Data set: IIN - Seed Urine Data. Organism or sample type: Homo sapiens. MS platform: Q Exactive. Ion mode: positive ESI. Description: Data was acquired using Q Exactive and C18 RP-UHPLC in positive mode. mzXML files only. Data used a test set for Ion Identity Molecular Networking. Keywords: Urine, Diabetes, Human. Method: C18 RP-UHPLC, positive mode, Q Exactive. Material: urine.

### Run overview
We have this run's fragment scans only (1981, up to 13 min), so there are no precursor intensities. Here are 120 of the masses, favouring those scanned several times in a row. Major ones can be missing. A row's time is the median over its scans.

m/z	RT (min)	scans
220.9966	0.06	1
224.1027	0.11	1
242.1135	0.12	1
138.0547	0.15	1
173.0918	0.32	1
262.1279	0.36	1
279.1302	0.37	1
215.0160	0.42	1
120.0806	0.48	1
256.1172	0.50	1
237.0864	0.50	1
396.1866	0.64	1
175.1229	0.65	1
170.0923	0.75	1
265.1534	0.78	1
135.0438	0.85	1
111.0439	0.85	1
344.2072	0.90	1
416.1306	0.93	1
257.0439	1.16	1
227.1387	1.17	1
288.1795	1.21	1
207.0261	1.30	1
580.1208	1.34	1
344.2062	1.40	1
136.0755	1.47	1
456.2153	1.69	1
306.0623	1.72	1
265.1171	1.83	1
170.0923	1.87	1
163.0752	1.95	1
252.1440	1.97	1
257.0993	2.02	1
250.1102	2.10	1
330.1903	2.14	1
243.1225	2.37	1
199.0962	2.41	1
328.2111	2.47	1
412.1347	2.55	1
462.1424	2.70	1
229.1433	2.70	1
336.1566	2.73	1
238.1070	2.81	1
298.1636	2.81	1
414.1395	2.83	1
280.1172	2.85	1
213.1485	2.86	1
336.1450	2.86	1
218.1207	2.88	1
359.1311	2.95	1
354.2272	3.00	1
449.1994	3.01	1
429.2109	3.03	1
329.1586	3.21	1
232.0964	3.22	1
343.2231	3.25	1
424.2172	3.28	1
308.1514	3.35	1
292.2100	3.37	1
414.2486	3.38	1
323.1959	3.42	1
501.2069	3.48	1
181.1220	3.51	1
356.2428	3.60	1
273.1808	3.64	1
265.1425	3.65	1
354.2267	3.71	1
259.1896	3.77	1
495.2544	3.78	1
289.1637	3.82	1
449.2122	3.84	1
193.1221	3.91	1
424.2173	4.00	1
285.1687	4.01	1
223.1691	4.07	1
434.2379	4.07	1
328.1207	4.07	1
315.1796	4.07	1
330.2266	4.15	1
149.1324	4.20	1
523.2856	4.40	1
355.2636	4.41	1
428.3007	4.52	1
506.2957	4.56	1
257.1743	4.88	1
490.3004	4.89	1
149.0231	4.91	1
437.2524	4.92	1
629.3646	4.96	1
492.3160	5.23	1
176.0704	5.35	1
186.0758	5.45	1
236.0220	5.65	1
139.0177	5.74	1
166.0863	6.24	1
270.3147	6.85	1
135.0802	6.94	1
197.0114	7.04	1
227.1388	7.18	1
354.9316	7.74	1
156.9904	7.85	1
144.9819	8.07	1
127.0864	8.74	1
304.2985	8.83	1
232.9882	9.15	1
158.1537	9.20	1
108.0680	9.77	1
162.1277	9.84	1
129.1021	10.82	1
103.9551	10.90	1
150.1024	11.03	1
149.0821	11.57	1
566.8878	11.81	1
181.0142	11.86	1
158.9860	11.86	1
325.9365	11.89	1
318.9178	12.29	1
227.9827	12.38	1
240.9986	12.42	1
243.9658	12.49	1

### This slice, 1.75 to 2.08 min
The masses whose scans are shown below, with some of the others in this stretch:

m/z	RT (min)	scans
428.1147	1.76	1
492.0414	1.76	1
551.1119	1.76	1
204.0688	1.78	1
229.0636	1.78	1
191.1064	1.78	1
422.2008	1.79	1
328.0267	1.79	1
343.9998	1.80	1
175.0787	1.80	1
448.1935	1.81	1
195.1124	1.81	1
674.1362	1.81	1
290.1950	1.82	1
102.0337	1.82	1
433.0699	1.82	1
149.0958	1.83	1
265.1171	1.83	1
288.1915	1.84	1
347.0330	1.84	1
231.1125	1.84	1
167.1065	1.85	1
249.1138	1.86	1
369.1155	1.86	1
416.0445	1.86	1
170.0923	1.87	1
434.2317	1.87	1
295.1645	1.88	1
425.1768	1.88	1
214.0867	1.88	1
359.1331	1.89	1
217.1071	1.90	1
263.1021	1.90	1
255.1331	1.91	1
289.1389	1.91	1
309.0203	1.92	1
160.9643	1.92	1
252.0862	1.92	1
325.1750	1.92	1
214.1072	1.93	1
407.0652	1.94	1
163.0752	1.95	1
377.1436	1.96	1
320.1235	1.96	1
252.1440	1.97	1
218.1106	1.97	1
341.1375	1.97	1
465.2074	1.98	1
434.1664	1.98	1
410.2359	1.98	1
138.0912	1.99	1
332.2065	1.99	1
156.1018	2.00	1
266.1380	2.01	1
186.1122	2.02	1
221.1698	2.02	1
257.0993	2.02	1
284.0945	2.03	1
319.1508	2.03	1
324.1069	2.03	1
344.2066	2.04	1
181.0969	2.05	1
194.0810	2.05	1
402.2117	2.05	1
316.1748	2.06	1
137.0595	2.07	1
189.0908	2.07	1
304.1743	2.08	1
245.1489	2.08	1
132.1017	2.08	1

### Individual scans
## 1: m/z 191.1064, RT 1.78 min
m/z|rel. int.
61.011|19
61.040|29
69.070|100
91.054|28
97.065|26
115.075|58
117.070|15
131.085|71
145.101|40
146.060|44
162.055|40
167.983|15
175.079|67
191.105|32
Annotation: Ion formula C12H15O2+; adduct and structure open. Estimated probability 0.99.
Peak formulas, by exact mass:
- m/z 191.105 precursor
- m/z 145.101 C11H13+ (CH2O2 lost)
- m/z 131.085 C10H11+ (C2H4O2 lost)
- m/z 117.070 C9H9+ (C3H6O2 lost)
- m/z 115.075 C6H11O2+ (C6H4 lost)
- m/z 97.065 C6H9O+ (C6H6O lost)
- m/z 91.054 C7H7+ (C5H8O2 lost)
- m/z 69.070 C5H9+ (C7H6O2 lost)

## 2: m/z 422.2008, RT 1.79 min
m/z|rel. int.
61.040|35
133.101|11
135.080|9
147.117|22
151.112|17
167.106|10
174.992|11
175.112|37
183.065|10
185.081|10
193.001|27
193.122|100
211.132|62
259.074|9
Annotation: Ion formula C18H32NO10+; adduct and structure open. Estimated probability 0.98.
Peak formulas, by exact mass:
- m/z 211.132 C12H19O3+
- m/z 193.122 C12H17O2+
- m/z 185.081 C9H13O4+
- m/z 183.065 C9H11O4+
- m/z 175.112 C12H15O+
- m/z 167.106 C10H15O2+
- m/z 151.112 C10H15O+
- m/z 147.117 C11H15+
- m/z 135.080 C9H11O+
- m/z 133.101 C10H13+

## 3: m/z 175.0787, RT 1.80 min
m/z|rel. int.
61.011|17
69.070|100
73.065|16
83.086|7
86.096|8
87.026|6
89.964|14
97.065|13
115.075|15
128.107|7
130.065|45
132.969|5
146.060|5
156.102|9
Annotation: Ion formula C8H15O2S+; adduct and structure open. This ion alone may not settle the call. Estimated probability 0.96.
Peak formulas, by exact mass:
- m/z 115.075 C6H11O2+ (C2H4S lost)
- m/z 97.065 C6H9O+ (C2H6OS lost)
- m/z 87.026 C4H7S+ (C4H8O2 lost)
- m/z 83.086 C6H11+ (C2H4O2S lost)
- m/z 73.065 C4H9O+ (C4H6OS lost)
- m/z 69.070 C5H9+ (C3H6O2S lost)
- m/z 61.011 C2H5S+ (C6H10O2 lost)

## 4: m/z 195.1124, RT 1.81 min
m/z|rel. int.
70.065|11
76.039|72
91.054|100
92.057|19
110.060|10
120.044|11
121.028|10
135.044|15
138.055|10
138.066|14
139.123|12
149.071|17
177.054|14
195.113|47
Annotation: Ion formula C10H15N2O2+; adduct and structure open. Estimated probability 0.99.
Peak formulas, by exact mass:
- m/z 195.113 precursor
- m/z 149.071 C8H9N2O+ (C2H6O lost)
- m/z 139.123 C8H15N2+ (C2O2 lost)
- m/z 138.055 C7H8NO2+ (C3H7N lost)
- m/z 135.044 C8H7O2+ (C2H8N2 lost)
- m/z 121.028 C7H5O2+ (C3H10N2 lost)
- m/z 120.044 C7H6NO+ (C3H9NO lost)
- m/z 110.060 C6H8NO+ (C4H7NO lost)
- m/z 91.054 C7H7+ (C3H8N2O2 lost)
- m/z 76.039 C2H6NO2+ (C8H9N lost)
- m/z 70.065 C4H8N+ (C6H7NO2 lost)

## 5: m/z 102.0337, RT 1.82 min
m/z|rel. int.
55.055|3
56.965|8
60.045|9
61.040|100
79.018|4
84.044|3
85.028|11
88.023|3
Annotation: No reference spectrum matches. No formula scored well.

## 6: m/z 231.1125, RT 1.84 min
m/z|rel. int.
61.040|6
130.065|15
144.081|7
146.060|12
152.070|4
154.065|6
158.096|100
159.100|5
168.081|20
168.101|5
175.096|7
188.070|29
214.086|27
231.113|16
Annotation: Neutral formula C13H14N2O2 ([M+H]+); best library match Tetrahydroharman-3-carboxylic acid, SMILES CC1NC(C(=O)O)Cc2c1[nH]c1ccccc21. Stereochemistry is not determined. (Alkaloids and derivatives / Harmala alkaloids).
Peak formulas, by exact mass:
- m/z 231.113 precursor
- m/z 214.086 C13H12NO2+ (NH3 lost)
- m/z 188.070 C11H10NO2+ (C2H5N lost)
- m/z 168.081 C12H10N+ (CH5NO2 lost)
- m/z 158.096 C11H12N+ (C2H3NO2 lost)
- m/z 154.065 C11H8N+ (C2H7NO2 lost)
- m/z 146.060 C9H8NO+ (C4H7NO lost)
- m/z 144.081 C10H10N+ (C3H5NO2 lost)
- m/z 130.065 C9H8N+ indolylmethyl (quinolinium)

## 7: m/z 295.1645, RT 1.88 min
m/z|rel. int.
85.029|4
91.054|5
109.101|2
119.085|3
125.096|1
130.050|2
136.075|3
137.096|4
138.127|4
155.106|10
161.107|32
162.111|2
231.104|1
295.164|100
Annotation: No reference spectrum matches. Tentative formulas, best first: C15H23N2O4+, score 0.49. Fragments with one fitting formula: 161.107 C10H13N2+, 138.127 C9H16N+, 130.050 C5H8NO3+, 119.085 C9H11+, 109.101 C8H13+, 91.054 C7H7+, 85.029 C4H5O2+.

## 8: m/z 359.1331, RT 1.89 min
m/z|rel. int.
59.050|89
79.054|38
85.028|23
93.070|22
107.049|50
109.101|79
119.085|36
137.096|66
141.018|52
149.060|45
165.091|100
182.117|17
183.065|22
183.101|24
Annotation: Ion formula C16H23O9+; adduct and structure open. Estimated probability 0.92.
Peak formulas, by exact mass:
- m/z 183.101 C10H15O3+ (C6H8O6 lost)
- m/z 183.065 C9H11O4+ (C7H12O5 lost)
- m/z 165.091 C10H13O2+ (C6H10O7 lost)
- m/z 149.060 C9H9O2+
- m/z 141.018 C6H5O4+
- m/z 137.096 C9H13O+
- m/z 119.085 C9H11+
- m/z 109.101 C8H13+
- m/z 107.049 C7H7O+
- m/z 93.070 C7H9+
- m/z 85.028 C4H5O2+
- m/z 79.054 C6H7+
- m/z 59.050 C3H7O+

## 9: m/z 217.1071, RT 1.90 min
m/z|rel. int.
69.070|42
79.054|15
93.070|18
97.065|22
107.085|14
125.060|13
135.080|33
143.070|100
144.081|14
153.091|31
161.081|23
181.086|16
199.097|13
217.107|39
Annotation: Best ion formula, uncertain: C10H17O5+. Estimated probability 0.81.
Peak formulas, by exact mass:
- m/z 217.107 precursor
- m/z 199.097 C10H15O4+ (H2O lost)
- m/z 181.086 C10H13O3+ (2 H2O lost)
- m/z 161.081 C7H13O4+ (C3H4O lost)
- m/z 153.091 C9H13O2+ (CH2O2 + H2O lost)
- m/z 143.070 C7H11O3+ (C3H6O2 lost)
- m/z 135.080 C9H11O+
- m/z 125.060 C7H9O2+ (C3H8O3 lost)
- m/z 107.085 C8H11+ (C2H6O5 lost)
- m/z 97.065 C6H9O+ (C4H8O4 lost)
- m/z 93.070 C7H9+ (C3H8O5 lost)
- m/z 79.054 C6H7+ (C4H10O5 lost)
- m/z 69.070 C5H9+ (C5H8O5 lost)

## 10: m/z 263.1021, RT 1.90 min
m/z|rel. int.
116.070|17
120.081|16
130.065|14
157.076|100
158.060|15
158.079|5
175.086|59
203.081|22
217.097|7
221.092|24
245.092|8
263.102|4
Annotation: Ion C13H15N2O4+, likely [M+H]+ of C13H14N2O4; structure open. Estimated probability 0.99. Likely class: Indoles and derivatives.
Peak formulas, by exact mass:
- m/z 263.102 precursor
- m/z 245.092 C13H13N2O3+ (H2O lost)
- m/z 221.092 C11H13N2O3+ (C2H2O lost)
- m/z 217.097 C12H13N2O2+ (CH2O2 lost)
- m/z 203.081 C11H11N2O2+ (C2H4O2 lost)
- m/z 175.086 C10H11N2O+ (C3H4O3 lost)
- m/z 158.060 C10H8NO+ (C3H7NO3 lost)
- m/z 157.076 C10H9N2+ (C3H6O4 lost)
- m/z 130.065 C9H8N+ (C4H7NO4 lost)
- m/z 120.081 C8H10N+ (C5H5NO4 lost)
- m/z 116.070 C5H10NO2+ (C8H5NO2 lost)
Possible structures for C13H14N2O4 [M+H]+ (probability):
- CC(=O)N1C(C(=O)O)CC2(O)c3ccccc3NC12, p=0.40
- 2-acetamido-3-(2-oxo-1,3-dihydroindol-3-yl)propanoic acid, CC(=O)NC(CC1C(=O)Nc2ccccc21)C(=O)O, p=0.16
- other, p=0.44

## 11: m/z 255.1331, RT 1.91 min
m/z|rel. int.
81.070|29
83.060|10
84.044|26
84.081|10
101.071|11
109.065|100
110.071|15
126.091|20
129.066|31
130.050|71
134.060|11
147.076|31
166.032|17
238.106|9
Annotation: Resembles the [M+H]+ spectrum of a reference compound (CCCCC=CC(=O)NC(CCC(N)=O)C(=O)O, m/z 257.1496); the precursor differs by -H2. That gives C12H18N2O4 ([M+H]+). Treat the relationship as a lead only.
Peak formulas, by exact mass:
- m/z 238.106 C12H16NO4+ (NH3 lost)
- m/z 147.076 C5H11N2O3+ (C7H8O lost)
- m/z 130.050 C5H8NO3+ (C7H11NO lost)
- m/z 129.066 C5H9N2O2+ (C7H10O2 lost)
- m/z 126.091 C7H12NO+ (C5H7NO3 lost)
- m/z 109.065 C7H9O+ (C5H10N2O3 lost)
- m/z 101.071 C4H9N2O+ (C8H10O3 lost)
- m/z 84.044 C4H6NO+ (C8H13NO3 lost)
- m/z 83.060 C4H7N2+ (C8H12O4 lost)
- m/z 81.070 C6H9+ (C6H10N2O4 lost)

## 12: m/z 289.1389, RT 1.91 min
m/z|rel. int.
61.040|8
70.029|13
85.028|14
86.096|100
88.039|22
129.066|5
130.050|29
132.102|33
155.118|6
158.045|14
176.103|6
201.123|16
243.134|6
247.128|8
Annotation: Ion C12H21N2O6+, likely [M+H]+ of C12H20N2O6; structure open. Estimated probability 0.97. Likely class: Carboxylic acids and derivatives.
Peak formulas, by exact mass:
- m/z 247.128 C10H19N2O5+ (C2H2O lost)
- m/z 243.134 C11H19N2O4+ (CH2O2 lost)
- m/z 201.123 C9H17N2O3+ (C3H4O3 lost)
- m/z 158.045 C6H8NO4+ (C6H13NO2 lost)
- m/z 155.118 C8H15N2O+ (C4H6O5 lost)
- m/z 132.102 C6H14NO2+ (C6H7NO4 lost)
- m/z 130.050 C5H8NO3+ (C7H13NO3 lost)
- m/z 129.066 C5H9N2O2+ (C7H12O4 lost)
- m/z 88.039 C3H6NO2+
- m/z 86.096 C5H12N+
- m/z 85.028 C4H5O2+
- m/z 70.029 C3H4NO+

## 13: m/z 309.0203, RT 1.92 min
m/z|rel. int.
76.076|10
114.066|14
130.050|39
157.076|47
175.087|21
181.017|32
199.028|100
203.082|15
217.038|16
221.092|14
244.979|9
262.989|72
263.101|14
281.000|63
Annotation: Probably not a sample metabolite as such: calcium adduct ion, CaC11H13N2O4S+. Estimated probability 0.55.

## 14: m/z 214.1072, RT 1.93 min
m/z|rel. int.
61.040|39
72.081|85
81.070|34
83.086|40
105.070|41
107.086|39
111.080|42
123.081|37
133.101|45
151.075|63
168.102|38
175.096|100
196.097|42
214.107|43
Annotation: Ion formula C10H16NO4+; adduct and structure open. Estimated probability 1.00.
Peak formulas, by exact mass:
- m/z 214.107 precursor
- m/z 196.097 C10H14NO3+ (H2O lost)
- m/z 175.096 C8H15O4+ (C2HN lost)
- m/z 168.102 C9H14NO2+ (CH2O2 lost)
- m/z 151.075 C9H11O2+ (CH5NO2 lost)
- m/z 123.081 C8H11O+ (C2H5NO3 lost)
- m/z 111.080 C7H11O+ (C3H5NO3 lost)
- m/z 107.086 C8H11+ (C2H5NO4 lost)
- m/z 105.070 C8H9+ (C2H7NO4 lost)
- m/z 83.086 C6H11+ (C4H5NO4 lost)
- m/z 81.070 C6H9+ (C4H7NO4 lost)
- m/z 72.081 C4H10N+ (C6H6O4 lost)

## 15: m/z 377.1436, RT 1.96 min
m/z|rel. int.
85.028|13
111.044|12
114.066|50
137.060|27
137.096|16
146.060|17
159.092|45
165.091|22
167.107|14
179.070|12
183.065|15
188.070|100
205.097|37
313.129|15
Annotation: [M+H]+ of C17H20N4O6; probably NC(CC(=O)O)C(=O)NCC(=O)NC(Cc1c[nH]c2ccccc12)C(=O)O or a near isomer. Estimated probability 0.72.
Peak formulas, by exact mass:
- m/z 313.129 C16H17N4O3+ (CH2O2 + H2O lost)
- m/z 205.097 C11H13N2O2+ (C6H8N2O4 lost)
- m/z 188.070 C11H10NO2+ (C6H11N3O4 lost)
- m/z 183.065 C9H11O4+ (C8H10N4O2 lost)
- m/z 179.070 C10H11O3+ (C7H10N4O3 lost)
- m/z 167.107 C10H15O2+
- m/z 165.091 C10H13O2+
- m/z 159.092 C10H11N2+
- m/z 146.060 C9H8NO+
- m/z 137.096 C9H13O+
- m/z 137.060 C8H9O2+
- m/z 114.066 C4H8N3O+
- m/z 111.044 C6H7O2+
- m/z 85.028 C4H5O2+

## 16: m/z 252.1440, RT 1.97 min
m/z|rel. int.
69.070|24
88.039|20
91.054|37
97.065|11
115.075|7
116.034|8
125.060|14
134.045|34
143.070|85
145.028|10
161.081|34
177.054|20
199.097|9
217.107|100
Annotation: Ion formula C10H22NO6+; adduct and structure open. Estimated probability 1.00. Likely class: Hydroxy acids and derivatives.
Peak formulas, by exact mass:
- m/z 217.107 C10H17O5+ (H2O + NH3 lost)
- m/z 199.097 C10H15O4+ (2 H2O + NH3 lost)
- m/z 161.081 C7H13O4+ (C3H9NO2 lost)
- m/z 143.070 C7H11O3+
- m/z 125.060 C7H9O2+
- m/z 115.075 C6H11O2+ (C4H11NO4 lost)
- m/z 97.065 C6H9O+
- m/z 91.054 C7H7+
- m/z 69.070 C5H9+ (C5H13NO6 lost)

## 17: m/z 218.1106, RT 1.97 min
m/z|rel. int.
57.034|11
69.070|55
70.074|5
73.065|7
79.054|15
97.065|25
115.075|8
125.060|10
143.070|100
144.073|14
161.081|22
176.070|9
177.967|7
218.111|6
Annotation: Best ion formula, uncertain: C10H17O5+. The selected precursor is its M+1 isotope peak. Estimated probability 0.77.

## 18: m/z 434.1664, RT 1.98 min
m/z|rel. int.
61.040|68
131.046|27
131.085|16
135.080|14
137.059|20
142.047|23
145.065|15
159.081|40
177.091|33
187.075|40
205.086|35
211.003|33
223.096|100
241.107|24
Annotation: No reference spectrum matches. No formula scored well. Fragments with one fitting formula: 135.080 C9H11O+, 131.085 C10H11+.

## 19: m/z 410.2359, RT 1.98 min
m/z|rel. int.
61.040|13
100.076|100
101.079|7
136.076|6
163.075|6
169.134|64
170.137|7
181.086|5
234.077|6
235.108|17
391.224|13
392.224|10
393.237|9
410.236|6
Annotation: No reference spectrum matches. No formula scored well. Fragments with one fitting formula: 169.134 C9H17N2O+, 136.076 C8H10NO+, 100.076 C5H10NO+.

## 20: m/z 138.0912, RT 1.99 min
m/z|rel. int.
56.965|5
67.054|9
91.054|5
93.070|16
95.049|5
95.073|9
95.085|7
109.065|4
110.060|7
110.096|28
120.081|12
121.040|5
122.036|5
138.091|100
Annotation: Ion formula C8H12NO+; adduct and structure open. Possibly formed in the source. Estimated probability 1.00.
Peak formulas, by exact mass:
- m/z 138.091 precursor
- m/z 120.081 C8H10N+ (H2O lost)
- m/z 110.096 C7H12N+ (CO lost)
- m/z 110.060 C6H8NO+ (C2H4 lost)
- m/z 109.065 C7H9O+ (CH3N lost)
- m/z 95.085 C7H11+ (HNCO lost)
- m/z 95.049 C6H7O+ (C2H5N lost)
- m/z 93.070 C7H9+ (CH3NO lost)
- m/z 91.054 C7H7+ (CH5NO lost)
- m/z 67.054 C5H7+ (C3H5NO lost)

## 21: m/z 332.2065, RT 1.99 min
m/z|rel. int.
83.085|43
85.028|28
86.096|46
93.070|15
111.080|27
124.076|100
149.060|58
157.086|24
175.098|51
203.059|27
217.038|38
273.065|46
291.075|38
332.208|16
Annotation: Best ion formula, uncertain: C16H30NO6+. The call may need more than this one scan. Estimated probability 0.56.
Peak formulas, by exact mass:
- m/z 332.208 precursor
- m/z 157.086 C8H13O3+ (C8H17NO3 lost)
- m/z 149.060 C9H9O2+
- m/z 111.080 C7H11O+
- m/z 93.070 C7H9+
- m/z 85.028 C4H5O2+
- m/z 83.085 C6H11+

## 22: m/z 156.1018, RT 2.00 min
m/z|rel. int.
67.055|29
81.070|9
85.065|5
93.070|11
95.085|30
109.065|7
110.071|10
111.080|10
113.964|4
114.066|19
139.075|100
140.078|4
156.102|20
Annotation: Ion formula C8H14NO2+; adduct and structure open. Estimated probability 1.00.
Peak formulas, by exact mass:
- m/z 156.102 precursor
- m/z 139.075 C8H11O2+ (NH3 lost)
- m/z 111.080 C7H11O+ (CH3NO lost)
- m/z 109.065 C7H9O+ (CH5NO lost)
- m/z 95.085 C7H11+ (CH3NO2 lost)
- m/z 93.070 C7H9+ (CH5NO2 lost)
- m/z 85.065 C5H9O+ (C3H5NO lost)
- m/z 81.070 C6H9+ (C2H5NO2 lost)
- m/z 67.055 C5H7+ (C3H7NO2 lost)

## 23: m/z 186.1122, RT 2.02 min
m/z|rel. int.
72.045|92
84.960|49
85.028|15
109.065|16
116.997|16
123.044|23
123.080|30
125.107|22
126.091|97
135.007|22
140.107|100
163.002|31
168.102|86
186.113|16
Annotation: Ion formula C9H16NO3+; adduct and structure open. Estimated probability 1.00.
Peak formulas, by exact mass:
- m/z 186.113 precursor
- m/z 168.102 C9H14NO2+ (H2O lost)
- m/z 140.107 C8H14NO+ (CH2O2 lost)
- m/z 126.091 C7H12NO+ (C2H4O2 lost)
- m/z 123.080 C8H11O+ (CH5NO2 lost)
- m/z 123.044 C7H7O2+
- m/z 109.065 C7H9O+ (C2H7NO2 lost)
- m/z 85.028 C4H5O2+ (C5H11NO lost)
- m/z 72.045 C3H6NO+ (C6H10O2 lost)

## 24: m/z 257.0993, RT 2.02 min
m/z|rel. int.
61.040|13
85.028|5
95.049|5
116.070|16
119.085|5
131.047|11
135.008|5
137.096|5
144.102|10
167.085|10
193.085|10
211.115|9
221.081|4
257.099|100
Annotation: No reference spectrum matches. No formula scored well. Fragments with one fitting formula: 119.085 C9H11+, 116.070 C5H10NO2+, 95.049 C6H7O+, 85.028 C4H5O2+.

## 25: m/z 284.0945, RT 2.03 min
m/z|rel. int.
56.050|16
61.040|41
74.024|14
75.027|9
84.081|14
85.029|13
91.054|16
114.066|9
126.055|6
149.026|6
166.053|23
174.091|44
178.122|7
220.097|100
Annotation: Ion C13H18NO4S+, likely [M+H]+ of C13H17NO4S; structure open. Estimated probability 0.96. Likely class: Carboxylic acids and derivatives.
Peak formulas, by exact mass:
- m/z 220.097 C12H14NO3+ (CH4OS lost)
- m/z 178.122 C11H16NO+ (C2H2O3S lost)
- m/z 174.091 C11H12NO+ (C2H6O3S lost)
- m/z 166.053 C5H12NO3S+ (C8H6O lost)
- m/z 126.055 C6H8NO2+ (C7H10O2S lost)
- m/z 91.054 C7H7+ (C6H11NO4S lost)
- m/z 85.029 C4H5O2+ (C9H13NO2S lost)
- m/z 84.081 C5H10N+
- m/z 75.027 C3H7S+
- m/z 74.024 C2H4NO2+
- m/z 56.050 C3H6N+
Possible structures for C13H17NO4S [M+H]+ (probability):
- 4-methylsulfinyl-2-[(2-phenylacetyl)amino]butanoic acid, CS(=O)CCC(NC(=O)Cc1ccccc1)C(=O)O (in silico), p=0.22
- other, p=0.78

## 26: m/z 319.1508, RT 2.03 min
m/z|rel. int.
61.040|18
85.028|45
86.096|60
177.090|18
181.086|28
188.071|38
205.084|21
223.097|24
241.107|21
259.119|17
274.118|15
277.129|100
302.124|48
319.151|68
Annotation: Best ion formula, uncertain: C13H23N2O7+. The call may need more than this one scan. Estimated probability 0.50.
Peak formulas, by exact mass:
- m/z 319.151 precursor
- m/z 302.124 C13H20NO7+ (NH3 lost)
- m/z 277.129 C12H21O7+ (CH2N2 lost)
- m/z 241.107 C12H17O5+ (CH6N2O2 lost)
- m/z 223.097 C12H15O4+
- m/z 188.071 C11H10NO2+
- m/z 181.086 C10H13O3+ (C3H10N2O4 lost)
- m/z 177.090 C11H13O2+
- m/z 86.096 C5H12N+
- m/z 85.028 C4H5O2+

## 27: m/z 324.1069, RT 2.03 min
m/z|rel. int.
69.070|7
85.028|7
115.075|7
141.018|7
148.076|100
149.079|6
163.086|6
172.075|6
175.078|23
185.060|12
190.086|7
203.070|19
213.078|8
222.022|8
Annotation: Ion C15H18NO7+, likely [M+H]+ of C15H17NO7; structure open. Estimated probability 0.95. Likely class: Organooxygen compounds.
Peak formulas, by exact mass:
- m/z 203.070 C12H11O3+ (C3H7NO4 lost)
- m/z 190.086 C11H12NO2+ (C4H6O5 lost)
- m/z 185.060 C12H9O2+ (C3H9NO5 lost)
- m/z 172.075 C11H10NO+ (C4H8O6 lost)
- m/z 148.076 C9H10NO+ (C6H8O6 lost)
- m/z 141.018 C6H5O4+ (C9H13NO3 lost)
- m/z 115.075 C6H11O2+
- m/z 85.028 C4H5O2+
- m/z 69.070 C5H9+

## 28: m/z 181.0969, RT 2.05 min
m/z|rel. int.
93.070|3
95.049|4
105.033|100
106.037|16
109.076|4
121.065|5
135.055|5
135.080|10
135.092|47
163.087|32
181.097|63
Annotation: Ion formula C9H13N2O2+; adduct and structure open. Estimated probability 0.99.
Peak formulas, by exact mass:
- m/z 181.097 precursor
- m/z 163.087 C9H11N2O+ (H2O lost)
- m/z 135.092 C8H11N2+ (CH2O2 lost)
- m/z 135.055 C7H7N2O+ (C2H6O lost)
- m/z 121.065 C8H9O+ (CH4N2O lost)
- m/z 105.033 C7H5O+ (C2H8N2O lost)
- m/z 95.049 C6H7O+ (C3H6N2O lost)

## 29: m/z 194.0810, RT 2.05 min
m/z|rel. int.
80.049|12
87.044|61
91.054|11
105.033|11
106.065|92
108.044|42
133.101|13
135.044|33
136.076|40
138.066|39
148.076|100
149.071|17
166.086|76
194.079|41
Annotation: Ion C10H12NO3+, likely [M+H]+ of C10H11NO3; structure open. Estimated probability 0.85.
Peak formulas, by exact mass:
- m/z 194.079 precursor
- m/z 166.086 C9H12NO2+ (CO lost)
- m/z 148.076 C9H10NO+ (CH2O2 lost)
- m/z 136.076 C8H10NO+ (C2H2O2 lost)
- m/z 135.044 C8H7O2+ (C2H5NO lost)
- m/z 108.044 C6H6NO+ (C4H6O2 lost)
- m/z 106.065 C7H8N+ (C3H4O3 lost)
- m/z 105.033 C7H5O+ (C3H7NO2 lost)
- m/z 91.054 C7H7+ (C3H5NO3 lost)
- m/z 87.044 C4H7O2+ (C6H5NO lost)
- m/z 80.049 C5H6N+ (C5H6O3 lost)
Possible structures for C10H11NO3 [M+H]+ (probability):
- actarit, CC(=O)Nc1ccc(CC(=O)O)cc1, p=0.27
- N-acetyl-alpha-phenylglycine, CC(=O)NC(C(=O)O)c1ccccc1, p=0.11
- other, p=0.62

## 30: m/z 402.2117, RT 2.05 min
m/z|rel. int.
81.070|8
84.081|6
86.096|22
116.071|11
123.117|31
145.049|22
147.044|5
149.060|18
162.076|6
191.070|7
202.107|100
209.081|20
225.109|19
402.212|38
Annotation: Ion C19H32NO8+, likely [M+H]+ of C19H31NO8; structure open. Estimated probability 0.92. Likely class: Carboxylic acids and derivatives.
Peak formulas, by exact mass:
- m/z 402.212 precursor
- m/z 209.081 C11H13O4+ (C8H19NO4 lost)
- m/z 202.107 C9H16NO4+
- m/z 191.070 C11H11O3+
- m/z 162.076 C6H12NO4+
- m/z 149.060 C9H9O2+
- m/z 147.044 C9H7O2+
- m/z 145.049 C6H9O4+
- m/z 123.117 C9H15+
- m/z 116.071 C5H10NO2+
- m/z 86.096 C5H12N+
- m/z 84.081 C5H10N+
- m/z 81.070 C6H9+
Possible structures for C19H31NO8 [M+H]+ (probability):
- CC1(C)CC(OC(=O)CCC(=O)O)CC(C)(C)N1CCOC(=O)CCC(=O)O (in silico), p=0.22
- other, p=0.78

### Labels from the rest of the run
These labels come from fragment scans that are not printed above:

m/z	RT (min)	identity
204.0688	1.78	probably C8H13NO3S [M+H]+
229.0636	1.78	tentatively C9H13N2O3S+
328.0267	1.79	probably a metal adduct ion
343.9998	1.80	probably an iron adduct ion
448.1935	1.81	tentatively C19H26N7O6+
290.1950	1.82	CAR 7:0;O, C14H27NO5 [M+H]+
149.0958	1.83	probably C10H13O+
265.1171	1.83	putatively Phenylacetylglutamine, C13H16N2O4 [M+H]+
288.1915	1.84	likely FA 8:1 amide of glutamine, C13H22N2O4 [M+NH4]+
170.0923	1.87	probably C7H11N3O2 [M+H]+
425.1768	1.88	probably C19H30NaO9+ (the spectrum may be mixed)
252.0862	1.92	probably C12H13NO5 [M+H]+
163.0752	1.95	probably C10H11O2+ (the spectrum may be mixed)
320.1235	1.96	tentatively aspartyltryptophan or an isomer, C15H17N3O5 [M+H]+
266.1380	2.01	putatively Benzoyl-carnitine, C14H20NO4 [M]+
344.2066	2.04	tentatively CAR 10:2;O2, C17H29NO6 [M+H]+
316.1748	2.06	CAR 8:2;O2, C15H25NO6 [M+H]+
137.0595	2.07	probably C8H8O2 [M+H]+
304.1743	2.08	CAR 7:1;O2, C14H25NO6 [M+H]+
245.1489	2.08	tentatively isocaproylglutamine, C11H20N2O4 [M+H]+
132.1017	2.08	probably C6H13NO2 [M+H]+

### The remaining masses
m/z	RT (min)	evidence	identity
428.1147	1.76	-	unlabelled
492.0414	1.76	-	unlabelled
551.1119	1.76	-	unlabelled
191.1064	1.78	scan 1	C12H15O2+
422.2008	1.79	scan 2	C18H32NO10+
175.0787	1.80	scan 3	probably C8H15O2S+
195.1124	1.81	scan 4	C10H15N2O2+
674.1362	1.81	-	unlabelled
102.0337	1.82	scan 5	unlabelled
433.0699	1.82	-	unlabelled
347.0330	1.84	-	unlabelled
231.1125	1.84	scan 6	putatively Tetrahydroharman-3-carboxylic acid, C13H14N2O2 [M+H]+
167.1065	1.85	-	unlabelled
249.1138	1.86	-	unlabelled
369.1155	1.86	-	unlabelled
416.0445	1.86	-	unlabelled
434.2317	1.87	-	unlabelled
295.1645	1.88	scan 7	unlabelled
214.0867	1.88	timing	probably [M+H-NH3]+ of the molecule that gives 231.1125 (putatively Tetrahydroharman-3-carboxylic acid)
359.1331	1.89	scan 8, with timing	C16H23O9+, though it may just be [M+H-H2O]+ of the molecule that gives 377.1436 (C17H20N4O6)
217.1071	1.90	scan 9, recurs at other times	tentatively C10H17O5+ (perhaps background, or a peak's tail)
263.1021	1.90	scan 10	probably C13H14N2O4 [M+H]+
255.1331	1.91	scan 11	probably C12H18N2O4 [M+H]+
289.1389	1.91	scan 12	probably C12H20N2O6 [M+H]+
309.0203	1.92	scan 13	probably a calcium adduct ion
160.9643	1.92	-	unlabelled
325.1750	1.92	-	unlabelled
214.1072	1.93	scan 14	C10H16NO4+
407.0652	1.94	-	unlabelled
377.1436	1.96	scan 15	likely NC(CC(=O)O)C(=O)NCC(=O)NC(Cc1c[nH]c2ccccc12)C(=O)O or an isomer, C17H20N4O6 [M+H]+
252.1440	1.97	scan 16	C10H22NO6+
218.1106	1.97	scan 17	perhaps an isotope peak of C10H17O5+
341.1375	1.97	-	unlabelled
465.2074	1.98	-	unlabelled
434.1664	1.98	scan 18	unlabelled
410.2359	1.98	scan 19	unlabelled
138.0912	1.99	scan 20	C8H12NO+
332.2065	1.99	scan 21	tentatively C16H30NO6+
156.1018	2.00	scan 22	C8H14NO2+
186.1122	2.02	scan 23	C9H16NO3+
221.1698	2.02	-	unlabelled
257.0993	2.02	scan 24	unlabelled
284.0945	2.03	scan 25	probably C13H17NO4S [M+H]+
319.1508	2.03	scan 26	tentatively C13H23N2O7+
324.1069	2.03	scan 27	probably C15H17NO7 [M+H]+
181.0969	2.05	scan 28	C9H13N2O2+
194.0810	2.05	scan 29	probably C10H11NO3 [M+H]+
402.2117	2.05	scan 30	probably C19H31NO8 [M+H]+
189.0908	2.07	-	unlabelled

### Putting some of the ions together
- At 1.84 min, 2 masses probably come from one molecule, putatively Tetrahydroharman-3-carboxylic acid (C13H14N2O2): 231.1125 [M+H]+ and 214.0867 [M+H-NH3]+.